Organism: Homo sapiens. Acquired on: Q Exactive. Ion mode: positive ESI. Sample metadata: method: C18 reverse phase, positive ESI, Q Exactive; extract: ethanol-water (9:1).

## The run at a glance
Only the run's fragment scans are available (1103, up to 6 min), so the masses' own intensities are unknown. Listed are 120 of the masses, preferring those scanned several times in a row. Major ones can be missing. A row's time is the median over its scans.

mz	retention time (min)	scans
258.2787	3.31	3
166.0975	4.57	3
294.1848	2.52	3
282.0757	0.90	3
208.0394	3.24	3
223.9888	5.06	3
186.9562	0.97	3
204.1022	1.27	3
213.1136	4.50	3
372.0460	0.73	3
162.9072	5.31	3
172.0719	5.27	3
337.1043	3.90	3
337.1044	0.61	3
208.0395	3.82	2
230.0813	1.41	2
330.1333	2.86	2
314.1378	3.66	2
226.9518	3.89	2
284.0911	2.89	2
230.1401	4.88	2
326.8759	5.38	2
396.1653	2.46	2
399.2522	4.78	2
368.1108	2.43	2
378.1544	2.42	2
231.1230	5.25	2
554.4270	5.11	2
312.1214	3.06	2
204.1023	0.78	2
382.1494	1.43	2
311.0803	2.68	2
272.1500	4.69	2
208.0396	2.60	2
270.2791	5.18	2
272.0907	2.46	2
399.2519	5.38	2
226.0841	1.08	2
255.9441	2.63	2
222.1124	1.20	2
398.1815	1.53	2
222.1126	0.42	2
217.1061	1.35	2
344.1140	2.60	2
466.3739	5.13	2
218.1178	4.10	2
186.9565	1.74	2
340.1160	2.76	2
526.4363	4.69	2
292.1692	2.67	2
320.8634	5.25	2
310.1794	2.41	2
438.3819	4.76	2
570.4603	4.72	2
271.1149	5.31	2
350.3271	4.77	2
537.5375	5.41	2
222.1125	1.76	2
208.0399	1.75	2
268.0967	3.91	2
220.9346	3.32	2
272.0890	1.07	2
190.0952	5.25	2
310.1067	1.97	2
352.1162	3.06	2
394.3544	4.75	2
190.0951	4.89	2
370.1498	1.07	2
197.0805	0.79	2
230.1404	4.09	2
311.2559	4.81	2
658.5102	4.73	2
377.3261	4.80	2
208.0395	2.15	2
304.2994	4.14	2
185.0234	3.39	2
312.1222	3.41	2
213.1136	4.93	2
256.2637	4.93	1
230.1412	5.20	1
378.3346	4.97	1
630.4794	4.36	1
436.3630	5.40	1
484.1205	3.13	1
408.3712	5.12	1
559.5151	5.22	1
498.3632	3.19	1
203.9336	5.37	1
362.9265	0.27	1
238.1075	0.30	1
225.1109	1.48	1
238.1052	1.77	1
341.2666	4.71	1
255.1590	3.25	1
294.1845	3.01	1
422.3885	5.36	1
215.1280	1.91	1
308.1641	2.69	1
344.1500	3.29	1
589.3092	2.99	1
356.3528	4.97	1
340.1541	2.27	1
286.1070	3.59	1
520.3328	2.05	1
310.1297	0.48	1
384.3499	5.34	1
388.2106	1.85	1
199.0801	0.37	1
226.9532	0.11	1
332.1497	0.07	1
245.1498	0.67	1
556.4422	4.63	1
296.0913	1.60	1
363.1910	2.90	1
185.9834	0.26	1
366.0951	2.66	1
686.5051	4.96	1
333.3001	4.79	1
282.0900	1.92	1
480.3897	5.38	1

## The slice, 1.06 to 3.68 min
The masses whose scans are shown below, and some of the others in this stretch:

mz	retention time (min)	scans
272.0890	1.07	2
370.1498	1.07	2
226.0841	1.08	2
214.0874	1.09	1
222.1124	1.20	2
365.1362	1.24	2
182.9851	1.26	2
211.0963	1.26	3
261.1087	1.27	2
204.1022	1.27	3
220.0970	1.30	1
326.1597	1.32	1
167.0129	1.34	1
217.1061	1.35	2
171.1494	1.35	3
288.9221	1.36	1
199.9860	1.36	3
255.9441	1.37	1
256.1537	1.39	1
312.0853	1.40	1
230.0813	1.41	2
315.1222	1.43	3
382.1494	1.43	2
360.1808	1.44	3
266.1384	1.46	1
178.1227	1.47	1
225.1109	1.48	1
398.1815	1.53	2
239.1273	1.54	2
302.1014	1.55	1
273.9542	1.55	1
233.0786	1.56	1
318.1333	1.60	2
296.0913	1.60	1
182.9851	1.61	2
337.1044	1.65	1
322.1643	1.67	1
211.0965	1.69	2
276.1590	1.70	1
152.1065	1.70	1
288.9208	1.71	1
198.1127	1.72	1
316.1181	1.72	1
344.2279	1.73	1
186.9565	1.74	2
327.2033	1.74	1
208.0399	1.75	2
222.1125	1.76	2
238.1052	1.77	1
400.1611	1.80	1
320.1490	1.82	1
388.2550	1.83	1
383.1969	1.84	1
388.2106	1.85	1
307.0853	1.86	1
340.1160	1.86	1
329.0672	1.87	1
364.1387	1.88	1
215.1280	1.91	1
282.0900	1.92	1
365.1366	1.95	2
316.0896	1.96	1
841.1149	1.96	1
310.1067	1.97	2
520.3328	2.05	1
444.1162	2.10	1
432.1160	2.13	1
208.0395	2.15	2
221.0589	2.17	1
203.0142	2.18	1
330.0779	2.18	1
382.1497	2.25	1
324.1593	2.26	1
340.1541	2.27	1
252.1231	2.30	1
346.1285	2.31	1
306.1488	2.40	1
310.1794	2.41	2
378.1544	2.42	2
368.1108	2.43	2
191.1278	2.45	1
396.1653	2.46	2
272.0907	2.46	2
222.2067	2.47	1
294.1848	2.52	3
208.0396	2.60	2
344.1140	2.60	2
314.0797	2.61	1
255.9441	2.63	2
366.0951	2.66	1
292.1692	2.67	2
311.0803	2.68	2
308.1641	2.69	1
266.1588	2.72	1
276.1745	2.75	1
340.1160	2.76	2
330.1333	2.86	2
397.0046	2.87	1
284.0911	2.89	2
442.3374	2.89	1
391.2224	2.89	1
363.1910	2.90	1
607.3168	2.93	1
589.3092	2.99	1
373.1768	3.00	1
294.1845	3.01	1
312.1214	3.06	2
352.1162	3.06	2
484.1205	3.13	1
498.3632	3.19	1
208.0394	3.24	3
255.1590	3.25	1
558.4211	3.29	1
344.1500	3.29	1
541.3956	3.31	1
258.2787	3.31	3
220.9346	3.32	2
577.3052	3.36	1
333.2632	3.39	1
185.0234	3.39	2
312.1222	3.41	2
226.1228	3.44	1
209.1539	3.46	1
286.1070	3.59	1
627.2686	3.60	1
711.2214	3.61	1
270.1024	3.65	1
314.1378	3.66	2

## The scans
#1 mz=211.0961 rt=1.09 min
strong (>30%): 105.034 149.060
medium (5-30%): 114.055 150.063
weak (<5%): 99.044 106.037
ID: Tentatively 2-(2-Hydroxyethoxy)ethyl benzoate, O=C(OCCOCCO)c1ccccc1 (C11H14O4, [M+H]+). Class: Benzene and substituted derivatives.
Peaks:
149.060 = C9H9O2+ loss of C2H6O2
105.034 = C7H5O+ loss of C4H10O3
99.044 = C5H7O2+ loss of C6H8O2
Candidates for C11H14O4 [M+H]+, with the chance of each:
2-(2-Hydroxyethoxy)ethyl benzoate, O=C(OCCOCCO)c1ccccc1 0.62
something else 0.38

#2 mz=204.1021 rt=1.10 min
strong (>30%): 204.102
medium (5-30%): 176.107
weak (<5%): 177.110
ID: Best ion formula, uncertain: C12H14NO2+.
Peaks:
204.102 = precursor
176.107 = C11H14NO+ loss of CO

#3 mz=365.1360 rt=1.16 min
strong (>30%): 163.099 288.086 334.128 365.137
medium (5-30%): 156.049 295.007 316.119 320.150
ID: Composition C20H22NaO5+; not identified further. Another ion of the same compound would help confirm this. Some main peaks are unassigned, so the spectrum may be mixed.

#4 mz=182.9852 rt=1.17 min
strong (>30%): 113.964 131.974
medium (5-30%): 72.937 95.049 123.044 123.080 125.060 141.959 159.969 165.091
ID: Probably not a sample metabolite as such: iron adduct ion, FeC5H7N2O2+. This scan alone may not settle the call.

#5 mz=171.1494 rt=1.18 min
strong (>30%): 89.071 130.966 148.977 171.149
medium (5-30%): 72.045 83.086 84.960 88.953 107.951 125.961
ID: Best ion formula, uncertain: C9H19N2O+. Some main peaks are unassigned, so the spectrum may be mixed.

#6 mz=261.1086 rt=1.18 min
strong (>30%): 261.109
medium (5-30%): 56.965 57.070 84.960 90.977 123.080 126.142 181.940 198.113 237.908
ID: Reads as inorganic or metal-containing ion. This scan alone may not settle the call.

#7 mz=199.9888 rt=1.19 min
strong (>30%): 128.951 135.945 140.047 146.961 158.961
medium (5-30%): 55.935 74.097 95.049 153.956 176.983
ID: Reads as inorganic or metal-containing ion.

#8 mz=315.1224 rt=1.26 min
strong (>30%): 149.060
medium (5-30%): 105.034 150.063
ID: [M+H]+ of C18H18O5, probably Diethylene glycol dibenzoate, O=C(OCCOCCOC(=O)c1ccccc1)c1ccccc1.
Peaks:
149.060 = C9H9O2+ (piece *CCOC(=O)c1ccccc1)
105.034 = C7H5O+ benzoyl
Candidates for C18H18O5 [M+H]+, with the chance of each:
Diethylene glycol dibenzoate, O=C(OCCOCCOC(=O)c1ccccc1)c1ccccc1 0.84
something else 0.16

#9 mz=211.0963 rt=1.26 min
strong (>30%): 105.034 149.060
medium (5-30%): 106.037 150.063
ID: Tentatively 2-(2-Hydroxyethoxy)ethyl benzoate, O=C(OCCOCCO)c1ccccc1 (C11H14O4, [M+H]+). Class: Benzene and substituted derivatives.
Peaks:
149.060 = C9H9O2+ loss of C2H6O2
105.034 = C7H5O+ loss of C4H10O3
Candidates for C11H14O4 [M+H]+, with the chance of each:
2-(2-Hydroxyethoxy)ethyl benzoate, O=C(OCCOCCO)c1ccccc1 0.62
something else 0.38

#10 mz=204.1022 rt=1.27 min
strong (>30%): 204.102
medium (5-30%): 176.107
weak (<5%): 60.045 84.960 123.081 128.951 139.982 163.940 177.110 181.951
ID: Best ion formula, uncertain: C12H14NO2+.
Peaks:
204.102 = precursor
176.107 = C11H14NO+ loss of CO
123.081 = C8H11O+ loss of C4H3NO
60.045 = C2H6NO+ loss of C10H8O

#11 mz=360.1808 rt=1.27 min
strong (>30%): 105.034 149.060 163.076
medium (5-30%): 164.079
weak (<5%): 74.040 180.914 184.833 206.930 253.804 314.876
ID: Tentatively Di(propylene glycol) dibenzoate, CC(COCC(C)OC(=O)c1ccccc1)OC(=O)c1ccccc1 (C20H22O5, [M+NH4]+). Class: Benzene and substituted derivatives.
Peaks:
163.076 = C10H11O2+ loss of C10H15NO3
149.060 = C9H9O2+
105.034 = C7H5O+
Candidates for C20H22O5 [M+NH4]+, with the chance of each:
Di(propylene glycol) dibenzoate, CC(COCC(C)OC(=O)c1ccccc1)OC(=O)c1ccccc1 0.61
2-(2-benzoyloxypropoxy)propyl benzoate, CC(COC(=O)c1ccccc1)OCC(C)OC(=O)c1ccccc1 0.14
2-(1-benzoyloxypropan-2-yloxy)propyl benzoate, CC(COC(=O)c1ccccc1)OC(C)COC(=O)c1ccccc1 0.06
3-(3-benzoyloxypropoxy)propyl benzoate, O=C(OCCCOCCCOC(=O)c1ccccc1)c1ccccc1 0.04
something else 0.15

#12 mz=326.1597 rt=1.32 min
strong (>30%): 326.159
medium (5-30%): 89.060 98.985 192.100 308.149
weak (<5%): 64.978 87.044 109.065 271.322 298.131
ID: C16H24NO6+; most likely C16H23NO6 as [M+H]+. No structure assigned. This scan alone may not settle the call.
Peaks:
326.159 = precursor
308.149 = C16H22NO5+ loss of H2O
109.065 = C7H9O+
89.060 = C4H9O2+
87.044 = C4H7O2+

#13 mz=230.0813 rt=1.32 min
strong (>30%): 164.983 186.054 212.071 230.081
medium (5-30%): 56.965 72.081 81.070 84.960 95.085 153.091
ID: Best ion formula, uncertain: C13H12NO3+.

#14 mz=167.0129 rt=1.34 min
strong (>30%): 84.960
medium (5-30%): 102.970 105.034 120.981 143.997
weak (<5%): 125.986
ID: Reads as inorganic or metal-containing ion.

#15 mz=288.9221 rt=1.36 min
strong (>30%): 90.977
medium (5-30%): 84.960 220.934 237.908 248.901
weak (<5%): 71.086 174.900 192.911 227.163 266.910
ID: Reads as inorganic or metal-containing ion.

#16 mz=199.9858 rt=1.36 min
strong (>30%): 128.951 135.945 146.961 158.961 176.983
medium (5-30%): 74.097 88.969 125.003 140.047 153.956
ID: Reads as inorganic or metal-containing ion.

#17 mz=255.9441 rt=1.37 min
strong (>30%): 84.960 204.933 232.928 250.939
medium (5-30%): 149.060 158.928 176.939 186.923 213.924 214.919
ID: Reads as inorganic or metal-containing ion.

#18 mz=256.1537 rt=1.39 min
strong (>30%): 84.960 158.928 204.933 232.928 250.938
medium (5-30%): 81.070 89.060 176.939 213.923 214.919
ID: Reads as inorganic or metal-containing ion.

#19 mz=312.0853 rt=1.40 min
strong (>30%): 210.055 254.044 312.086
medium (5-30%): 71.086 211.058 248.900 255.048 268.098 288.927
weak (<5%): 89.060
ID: Tentative formulas, best first: C17H14NO5+ 0.30. By mass alone: 89.060 C4H9O2+, 71.086 C5H11+.

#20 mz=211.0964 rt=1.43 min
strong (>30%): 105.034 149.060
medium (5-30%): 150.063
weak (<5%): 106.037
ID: Tentatively 2-(2-Hydroxyethoxy)ethyl benzoate, O=C(OCCOCCO)c1ccccc1 (C11H14O4, [M+H]+). Class: Benzene and substituted derivatives.
Peaks:
149.060 = C9H9O2+ loss of C2H6O2
105.034 = C7H5O+ loss of C4H10O3
Candidates for C11H14O4 [M+H]+, with the chance of each:
2-(2-Hydroxyethoxy)ethyl benzoate, O=C(OCCOCCO)c1ccccc1 0.62
something else 0.38

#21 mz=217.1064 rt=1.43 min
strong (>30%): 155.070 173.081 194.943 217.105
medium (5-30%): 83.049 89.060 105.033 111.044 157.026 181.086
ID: Neutral losses: 2 H2O to 181.086. By mass alone: 89.060 C4H9O2+. Possible markers: 89.060 (polyethylene glycol unit).

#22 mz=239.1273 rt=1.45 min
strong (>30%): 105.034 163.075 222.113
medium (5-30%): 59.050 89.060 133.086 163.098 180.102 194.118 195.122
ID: C13H19O4+; most likely C13H18O4 as [M+H]+. No structure assigned.
Peaks:
163.075 = C10H11O2+ loss of C3H8O2
133.086 = C6H13O3+ loss of C7H6O
105.034 = C7H5O+ loss of C6H14O3
89.060 = C4H9O2+ loss of C9H10O2
59.050 = C3H7O+ loss of C10H12O3
Candidates for C13H18O4 [M+H]+, with the chance of each:
2-(2-ethoxyethoxy)ethyl benzoate, CCOCCOCCOC(=O)c1ccccc1 0.17
2-(2-hydroxypropoxy)propyl benzoate, CC(O)COC(C)COC(=O)c1ccccc1 0.04
something else 0.79

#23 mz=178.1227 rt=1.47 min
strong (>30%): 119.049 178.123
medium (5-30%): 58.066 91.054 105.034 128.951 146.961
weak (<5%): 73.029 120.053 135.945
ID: [M]+ of C11H16NO, probably trimethyl(phenacyl)azanium, C[N+](C)(C)CC(=O)c1ccccc1.
Peaks:
178.123 = precursor
119.049 = C8H7O+ (piece *CC(=O)c1ccccc1)
105.034 = C7H5O+ benzoyl
91.054 = C7H7+ loss of C4H9NO
58.066 = C3H8N+ dimethyliminium
Candidates for C11H16NO [M]+, with the chance of each:
trimethyl(phenacyl)azanium, C[N+](C)(C)CC(=O)c1ccccc1 0.77
something else 0.23

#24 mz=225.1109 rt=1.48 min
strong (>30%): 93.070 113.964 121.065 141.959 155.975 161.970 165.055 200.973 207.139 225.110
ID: Best ion formula, uncertain: C10H18NaO4+. The call may need more than this one scan. Some main peaks are unassigned, so the spectrum may be mixed.

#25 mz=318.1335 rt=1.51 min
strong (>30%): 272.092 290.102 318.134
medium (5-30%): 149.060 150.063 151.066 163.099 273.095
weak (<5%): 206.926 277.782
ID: Neutral losses: C2H4 to 290.102, C2H6O to 272.092.

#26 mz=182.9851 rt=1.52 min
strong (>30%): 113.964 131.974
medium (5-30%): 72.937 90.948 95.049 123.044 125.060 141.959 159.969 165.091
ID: Probably not a sample metabolite as such: iron adduct ion, FeC5H7N2O2+. This scan alone may not settle the call.

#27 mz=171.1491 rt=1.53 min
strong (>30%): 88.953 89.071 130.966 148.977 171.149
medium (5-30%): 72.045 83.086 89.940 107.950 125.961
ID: C9H19N2O+; most likely C9H18N2O as [M+H]+. No structure assigned. Some main peaks are unassigned, so the spectrum may be mixed.

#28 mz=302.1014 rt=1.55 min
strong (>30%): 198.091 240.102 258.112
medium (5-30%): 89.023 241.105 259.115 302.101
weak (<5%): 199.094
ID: Tentative formulas, best first: C16H16NO5+ 0.71. The first would be C16H15NO5 as [M+H]+. Under C16H16NO5+: assigned ions: 258.112 C15H16NO3+, 240.102 C15H14NO2+, 198.091 C13H12NO+, 89.023 C3H5O3+. Neutral losses: CO2 to 258.112.

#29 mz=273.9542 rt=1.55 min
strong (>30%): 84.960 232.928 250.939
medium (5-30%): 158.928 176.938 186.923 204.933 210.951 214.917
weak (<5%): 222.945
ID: Reads as inorganic or metal-containing ion.

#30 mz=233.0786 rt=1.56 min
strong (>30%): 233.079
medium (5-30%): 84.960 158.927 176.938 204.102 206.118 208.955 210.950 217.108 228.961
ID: Composition C11H14NaO4+; not identified further. Another ion of the same compound would help confirm this.

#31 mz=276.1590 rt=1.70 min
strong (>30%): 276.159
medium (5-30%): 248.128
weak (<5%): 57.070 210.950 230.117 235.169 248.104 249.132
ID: Best ion formula, uncertain: C16H22NO3+.
Peaks:
276.159 = precursor
248.128 = C14H18NO3+ loss of C2H4
230.117 = C14H16NO2+ loss of C2H6O
57.070 = C4H9+

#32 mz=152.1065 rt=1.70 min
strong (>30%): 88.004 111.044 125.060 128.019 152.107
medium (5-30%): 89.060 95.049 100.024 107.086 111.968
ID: Best ion formula, uncertain: C9H14NO+. Some main peaks are unassigned, so the spectrum may be mixed.

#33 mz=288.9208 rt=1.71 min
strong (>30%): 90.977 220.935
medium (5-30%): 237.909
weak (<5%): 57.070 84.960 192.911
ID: Reads as inorganic or metal-containing ion.

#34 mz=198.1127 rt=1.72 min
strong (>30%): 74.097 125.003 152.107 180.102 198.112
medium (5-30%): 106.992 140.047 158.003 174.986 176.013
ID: C10H16NO3+; most likely C10H15NO3 as [M+H]+. No structure assigned.
Peaks:
198.112 = precursor
180.102 = C10H14NO2+ loss of H2O
152.107 = C9H14NO+ loss of CH2O2
140.047 = C7H8O3+•
74.097 = C4H12N+ loss of C6H4O3

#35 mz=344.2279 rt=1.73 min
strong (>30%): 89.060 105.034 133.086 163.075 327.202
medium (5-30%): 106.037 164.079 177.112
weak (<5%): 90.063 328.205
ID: Tentatively heptaethylene glycol, OCCOCCOCCOCCOCCOCCOCCO (C14H30O8, [M+NH4]+). Class: Organooxygen compounds.
Peaks:
327.202 = C14H31O8+ loss of NH3
177.112 = C8H17O4+
163.075 = C10H11O2+
133.086 = C6H13O3+
105.034 = C7H5O+
89.060 = C4H9O2+
Candidates for C14H30O8 [M+NH4]+, with the chance of each:
heptaethylene glycol, OCCOCCOCCOCCOCCOCCOCCO 0.59
something else 0.41

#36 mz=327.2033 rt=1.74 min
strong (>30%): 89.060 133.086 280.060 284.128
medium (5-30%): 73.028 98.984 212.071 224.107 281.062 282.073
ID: Comes out with scan 35, and the two masses fit one molecule, C14H30O8, as [M+NH4]+ there and [M+H]+ here. So this ion is probably C14H31O8+.

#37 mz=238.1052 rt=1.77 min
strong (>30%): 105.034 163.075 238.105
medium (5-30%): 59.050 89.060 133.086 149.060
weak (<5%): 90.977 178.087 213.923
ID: By mass alone: 89.060 C4H9O2+, 59.050 C3H7O+. Possible markers: 89.060 (polyethylene glycol unit).

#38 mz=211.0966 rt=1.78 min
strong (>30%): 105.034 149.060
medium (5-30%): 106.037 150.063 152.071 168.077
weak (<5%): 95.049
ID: Tentatively 2-(2-Hydroxyethoxy)ethyl benzoate, O=C(OCCOCCO)c1ccccc1 (C11H14O4, [M+H]+). Class: Benzene and substituted derivatives.
Peaks:
149.060 = C9H9O2+ loss of C2H6O2
105.034 = C7H5O+ loss of C4H10O3
Candidates for C11H14O4 [M+H]+, with the chance of each:
2-(2-Hydroxyethoxy)ethyl benzoate, O=C(OCCOCCO)c1ccccc1 0.62
something else 0.38

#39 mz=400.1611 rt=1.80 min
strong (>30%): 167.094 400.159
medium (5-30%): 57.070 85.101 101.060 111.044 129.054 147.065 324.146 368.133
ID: Best ion formula, uncertain: C18H26NO9+.
Peaks:
400.159 = precursor
368.133 = C17H22NO8+ loss of CH4O
167.094 = C9H13NO2+•
147.065 = C6H11O4+
129.054 = C6H9O3+
111.044 = C6H7O2+
101.060 = C5H9O2+
85.101 = C6H13+
57.070 = C4H9+

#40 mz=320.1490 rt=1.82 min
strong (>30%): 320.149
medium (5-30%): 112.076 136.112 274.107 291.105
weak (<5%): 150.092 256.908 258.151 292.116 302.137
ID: Best ion formula, uncertain: C17H22NO5+.
Peaks:
320.149 = precursor
302.137 = C17H20NO4+ loss of H2O
274.107 = C15H16NO4+ loss of C2H6O
150.092 = C9H12NO+ loss of C8H10O4
136.112 = C9H14N+ loss of C8H8O5
112.076 = C6H10NO+

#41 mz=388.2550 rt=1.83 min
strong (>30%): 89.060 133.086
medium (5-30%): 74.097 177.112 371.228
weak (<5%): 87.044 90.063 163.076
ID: Tentatively Octaethylene glycol, OCCOCCOCCOCCOCCOCCOCCOCCO (C16H34O9, [M+NH4]+). Class: Organooxygen compounds.
Peaks:
371.228 = C16H35O9+ loss of NH3
177.112 = C8H17O4+
163.076 = C10H11O2+
133.086 = C6H13O3+
89.060 = C4H9O2+
87.044 = C4H7O2+
Candidates for C16H34O9 [M+NH4]+, with the chance of each:
Octaethylene glycol, OCCOCCOCCOCCOCCOCCOCCOCCO 0.65
something else 0.35

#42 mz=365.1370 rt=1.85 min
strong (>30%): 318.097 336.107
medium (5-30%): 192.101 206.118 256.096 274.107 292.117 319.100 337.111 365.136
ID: Best ion formula, uncertain: C20H22NaO5+. Another ion of the same compound would help confirm this. Some main peaks are unassigned, so the spectrum may be mixed.

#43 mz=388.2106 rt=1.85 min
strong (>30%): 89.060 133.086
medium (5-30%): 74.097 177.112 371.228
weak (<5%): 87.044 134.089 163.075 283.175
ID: Best ion formula, uncertain: C22H30NO5+.
Peaks:
87.044 = C4H7O2+
74.097 = C4H12N+

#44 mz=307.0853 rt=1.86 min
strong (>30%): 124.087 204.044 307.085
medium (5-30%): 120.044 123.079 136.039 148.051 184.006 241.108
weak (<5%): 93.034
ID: [M+H]+ of C13H14N4O3S, probably Cc1cc(C)nc(NS(=O)(=O)c2ccc(NC=O)cc2)n1. Class: Benzene and substituted derivatives.
Peaks:
307.085 = precursor
241.108 = C13H13N4O+ loss of H2O2S
204.044 = C6H10N3O3S+ loss of C7H5N
184.006 = C7H6NO3S+ (piece *S(=O)(=O)c1ccc(NC=O)cc1)
148.051 = C7H6N3O+ loss of C6H9NO2S
136.039 = C7H6NO2+ loss of C6H9N3OS
124.087 = C6H10N3+ (piece *Nc1nc(C)cc(C)n1)
123.079 = C6H9N3+•
120.044 = C7H6NO+ (piece *c1ccc(NC=O)cc1)
93.034 = C6H5O+
Candidates for C13H14N4O3S [M+H]+, with the chance of each:
Cc1cc(C)nc(NS(=O)(=O)c2ccc(NC=O)cc2)n1 0.73
something else 0.27

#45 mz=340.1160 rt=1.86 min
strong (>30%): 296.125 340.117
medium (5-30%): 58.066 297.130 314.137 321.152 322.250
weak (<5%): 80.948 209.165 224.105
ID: Best ion formula, uncertain: C17H19NNaO5+. Another ion of the same compound would help confirm this.
Peaks:
340.117 = precursor
296.125 = C16H19NNaO3+ loss of CO2
224.105 = C13H15NNaO+ loss of C4H4O4
58.066 = C3H8N+

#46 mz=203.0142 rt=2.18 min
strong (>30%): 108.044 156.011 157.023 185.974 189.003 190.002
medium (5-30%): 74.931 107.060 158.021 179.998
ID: Unassigned.

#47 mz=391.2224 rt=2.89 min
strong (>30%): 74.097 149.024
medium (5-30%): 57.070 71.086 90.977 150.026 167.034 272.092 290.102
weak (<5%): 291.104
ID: Tentative formulas, best first: C21H31N2O5+ 0.42. By mass alone: 74.097 C4H12N+, 71.086 C5H11+, 57.070 C4H9+.

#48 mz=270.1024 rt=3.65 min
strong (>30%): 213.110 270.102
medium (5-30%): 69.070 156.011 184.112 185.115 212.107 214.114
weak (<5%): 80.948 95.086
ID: By mass alone: 95.086 C7H11+, 69.070 C5H9+.

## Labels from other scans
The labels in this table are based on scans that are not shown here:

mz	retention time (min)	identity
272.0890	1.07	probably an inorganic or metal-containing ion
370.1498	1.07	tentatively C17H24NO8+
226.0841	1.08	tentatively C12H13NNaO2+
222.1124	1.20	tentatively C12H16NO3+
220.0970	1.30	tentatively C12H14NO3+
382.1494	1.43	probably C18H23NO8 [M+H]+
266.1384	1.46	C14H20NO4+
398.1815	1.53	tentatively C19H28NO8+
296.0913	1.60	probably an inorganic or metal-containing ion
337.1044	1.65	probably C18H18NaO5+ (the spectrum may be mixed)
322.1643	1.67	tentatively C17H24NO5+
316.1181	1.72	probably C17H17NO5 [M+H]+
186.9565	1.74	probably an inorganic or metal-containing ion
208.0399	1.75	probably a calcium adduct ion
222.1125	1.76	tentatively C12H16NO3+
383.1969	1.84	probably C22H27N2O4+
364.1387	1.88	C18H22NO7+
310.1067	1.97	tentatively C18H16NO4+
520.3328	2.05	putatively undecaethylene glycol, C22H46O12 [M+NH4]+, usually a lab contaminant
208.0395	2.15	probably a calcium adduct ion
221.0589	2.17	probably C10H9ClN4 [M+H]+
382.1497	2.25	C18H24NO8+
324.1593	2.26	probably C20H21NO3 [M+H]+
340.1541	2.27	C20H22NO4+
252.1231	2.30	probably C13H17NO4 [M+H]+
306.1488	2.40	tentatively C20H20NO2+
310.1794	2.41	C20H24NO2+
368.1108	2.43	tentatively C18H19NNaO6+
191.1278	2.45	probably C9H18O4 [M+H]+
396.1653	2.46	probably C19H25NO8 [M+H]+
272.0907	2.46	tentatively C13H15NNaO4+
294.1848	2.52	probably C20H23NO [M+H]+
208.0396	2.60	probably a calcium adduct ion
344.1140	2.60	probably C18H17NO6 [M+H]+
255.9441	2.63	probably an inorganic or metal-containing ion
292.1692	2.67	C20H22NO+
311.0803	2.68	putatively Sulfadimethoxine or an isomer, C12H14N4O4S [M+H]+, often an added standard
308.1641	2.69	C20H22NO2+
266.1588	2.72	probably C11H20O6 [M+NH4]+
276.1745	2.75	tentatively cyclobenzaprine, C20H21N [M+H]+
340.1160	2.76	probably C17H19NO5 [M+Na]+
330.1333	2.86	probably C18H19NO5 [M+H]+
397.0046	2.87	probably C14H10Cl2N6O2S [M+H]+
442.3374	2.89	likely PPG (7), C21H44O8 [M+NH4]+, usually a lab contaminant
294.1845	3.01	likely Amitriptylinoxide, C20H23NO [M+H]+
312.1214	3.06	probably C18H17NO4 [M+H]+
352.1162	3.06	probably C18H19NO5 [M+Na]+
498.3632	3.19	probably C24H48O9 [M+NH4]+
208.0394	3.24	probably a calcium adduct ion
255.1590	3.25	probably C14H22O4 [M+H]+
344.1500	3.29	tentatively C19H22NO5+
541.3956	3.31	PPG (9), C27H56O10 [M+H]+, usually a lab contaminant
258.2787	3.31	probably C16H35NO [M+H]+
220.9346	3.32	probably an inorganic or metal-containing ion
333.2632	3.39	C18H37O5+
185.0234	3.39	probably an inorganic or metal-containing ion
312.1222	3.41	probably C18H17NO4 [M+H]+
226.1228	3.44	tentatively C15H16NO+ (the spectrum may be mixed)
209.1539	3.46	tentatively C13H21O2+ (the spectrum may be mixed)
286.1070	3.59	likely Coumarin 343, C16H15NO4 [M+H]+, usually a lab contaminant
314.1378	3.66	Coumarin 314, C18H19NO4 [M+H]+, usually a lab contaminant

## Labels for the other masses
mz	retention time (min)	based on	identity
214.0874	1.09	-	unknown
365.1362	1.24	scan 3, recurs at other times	probably C20H22NaO5+ (the spectrum may be mixed) (perhaps background, or a peak's tail)
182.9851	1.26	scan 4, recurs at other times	probably an iron adduct ion (perhaps background, or a peak's tail)
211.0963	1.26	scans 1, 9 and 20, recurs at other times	tentatively 2-(2-Hydroxyethoxy)ethyl benzoate, C11H14O4 [M+H]+, usually a lab contaminant (perhaps background, or a peak's tail)
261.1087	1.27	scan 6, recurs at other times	probably an inorganic or metal-containing ion (perhaps background, or a peak's tail)
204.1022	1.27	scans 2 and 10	tentatively C12H14NO2+
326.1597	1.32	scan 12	probably C16H23NO6 [M+H]+
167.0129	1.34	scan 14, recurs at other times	probably an inorganic or metal-containing ion (perhaps background, or a peak's tail)
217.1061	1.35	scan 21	unknown
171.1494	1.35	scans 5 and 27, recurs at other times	probably C9H18N2O [M+H]+ (the spectrum may be mixed) (perhaps background, or a peak's tail)
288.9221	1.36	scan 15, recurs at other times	probably an inorganic or metal-containing ion (perhaps background, or a peak's tail)
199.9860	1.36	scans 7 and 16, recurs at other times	probably an inorganic or metal-containing ion (perhaps background, or a peak's tail)
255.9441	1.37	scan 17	probably an inorganic or metal-containing ion
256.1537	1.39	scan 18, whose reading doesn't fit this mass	unknown
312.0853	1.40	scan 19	unknown
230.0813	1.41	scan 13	tentatively C13H12NO3+
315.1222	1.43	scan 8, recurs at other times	likely Diethylene glycol dibenzoate, C18H18O5 [M+H]+, usually a lab contaminant (perhaps background, or a peak's tail)
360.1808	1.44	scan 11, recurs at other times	tentatively Di(propylene glycol) dibenzoate, C20H22O5 [M+NH4]+, usually a lab contaminant (perhaps background, or a peak's tail)
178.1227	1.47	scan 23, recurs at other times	likely trimethyl(phenacyl)azanium, C11H16NO [M]+ (perhaps background, or a peak's tail)
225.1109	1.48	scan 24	tentatively C10H18NaO4+ (the spectrum may be mixed)
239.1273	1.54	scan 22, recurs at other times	probably C13H18O4 [M+H]+ (perhaps background, or a peak's tail)
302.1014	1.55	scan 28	unknown
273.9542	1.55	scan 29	probably an inorganic or metal-containing ion
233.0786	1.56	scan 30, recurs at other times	probably C11H14NaO4+ (perhaps background, or a peak's tail)
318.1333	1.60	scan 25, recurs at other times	unknown (perhaps background, or a peak's tail)
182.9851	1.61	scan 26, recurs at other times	probably an iron adduct ion (perhaps background, or a peak's tail)
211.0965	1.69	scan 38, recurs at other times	tentatively 2-(2-Hydroxyethoxy)ethyl benzoate, C11H14O4 [M+H]+, usually a lab contaminant (perhaps background, or a peak's tail)
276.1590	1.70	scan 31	tentatively C16H22NO3+
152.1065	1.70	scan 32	tentatively C9H14NO+ (the spectrum may be mixed)
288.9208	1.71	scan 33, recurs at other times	probably an inorganic or metal-containing ion (perhaps background, or a peak's tail)
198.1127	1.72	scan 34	probably C10H15NO3 [M+H]+
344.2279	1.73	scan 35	tentatively heptaethylene glycol, C14H30O8 [M+NH4]+, usually a lab contaminant
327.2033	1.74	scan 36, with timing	probably [M+H]+ of the molecule that gives 344.2279 (tentatively heptaethylene glycol), usually a lab contaminant
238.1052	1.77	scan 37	unknown
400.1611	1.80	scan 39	tentatively C18H26NO9+
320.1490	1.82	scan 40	tentatively C17H22NO5+
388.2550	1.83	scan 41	tentatively Octaethylene glycol, C16H34O9 [M+NH4]+, usually a lab contaminant
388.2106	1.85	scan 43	tentatively C22H30NO5+
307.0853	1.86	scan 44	likely Cc1cc(C)nc(NS(=O)(=O)c2ccc(NC=O)cc2)n1, C13H14N4O3S [M+H]+
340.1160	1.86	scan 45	tentatively C17H19NNaO5+
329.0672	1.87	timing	probably [M+Na]+ of the molecule that gives 307.0853 (likely Cc1cc(C)nc(NS(=O)(=O)c2ccc(NC=O)cc2)n1)
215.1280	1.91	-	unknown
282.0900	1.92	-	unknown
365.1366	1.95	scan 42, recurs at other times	tentatively C20H22NaO5+ (the spectrum may be mixed) (perhaps background, or a peak's tail)
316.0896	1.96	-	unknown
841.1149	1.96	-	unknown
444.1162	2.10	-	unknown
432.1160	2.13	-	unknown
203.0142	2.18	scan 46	unknown
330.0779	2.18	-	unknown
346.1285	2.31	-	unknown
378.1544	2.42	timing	probably [M+H-H2O]+ of the molecule that gives 396.1653 (C19H25NO8)
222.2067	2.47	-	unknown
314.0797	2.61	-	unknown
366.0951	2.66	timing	probably [M+Na]+ of the molecule that gives 344.1140 (C18H17NO6)
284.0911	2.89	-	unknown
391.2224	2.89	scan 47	unknown
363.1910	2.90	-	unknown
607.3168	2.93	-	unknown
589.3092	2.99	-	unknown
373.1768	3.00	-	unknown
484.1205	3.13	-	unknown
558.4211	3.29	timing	probably [M+NH4]+ of the molecule that gives 541.3956 (PPG (9)), usually a lab contaminant
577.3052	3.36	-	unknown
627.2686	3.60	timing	probably [2M+H]+ of the molecule that gives 314.1378 (Coumarin 314), usually a lab contaminant
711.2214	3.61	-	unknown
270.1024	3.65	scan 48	unknown

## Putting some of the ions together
- At 1.73 min, 2 masses probably come from one molecule, tentatively heptaethylene glycol (C14H30O8), usually a lab contaminant: 344.2279 [M+NH4]+ and 327.2033 [M+H]+.
- At 1.86 min, 2 masses probably come from one molecule, likely Cc1cc(C)nc(NS(=O)(=O)c2ccc(NC=O)cc2)n1 (C13H14N4O3S): 307.0853 [M+H]+ and 329.0672 [M+Na]+.
- At 2.46 min, 2 masses probably come from one molecule, C19H25NO8: 396.1653 [M+H]+ and 378.1544 [M+H-H2O]+.
- At 2.60 min, 2 masses probably come from one molecule, C18H17NO6: 344.1140 [M+H]+ and 366.0951 [M+Na]+.
- At 3.31 min, 2 masses probably come from one molecule, PPG (9) (C27H56O10), usually a lab contaminant: 541.3956 [M+H]+ and 558.4211 [M+NH4]+.
- At 3.66 min, 2 masses probably come from one molecule, Coumarin 314 (C18H19NO4), usually a lab contaminant: 314.1378 [M+H]+ and 627.2686 [2M+H]+.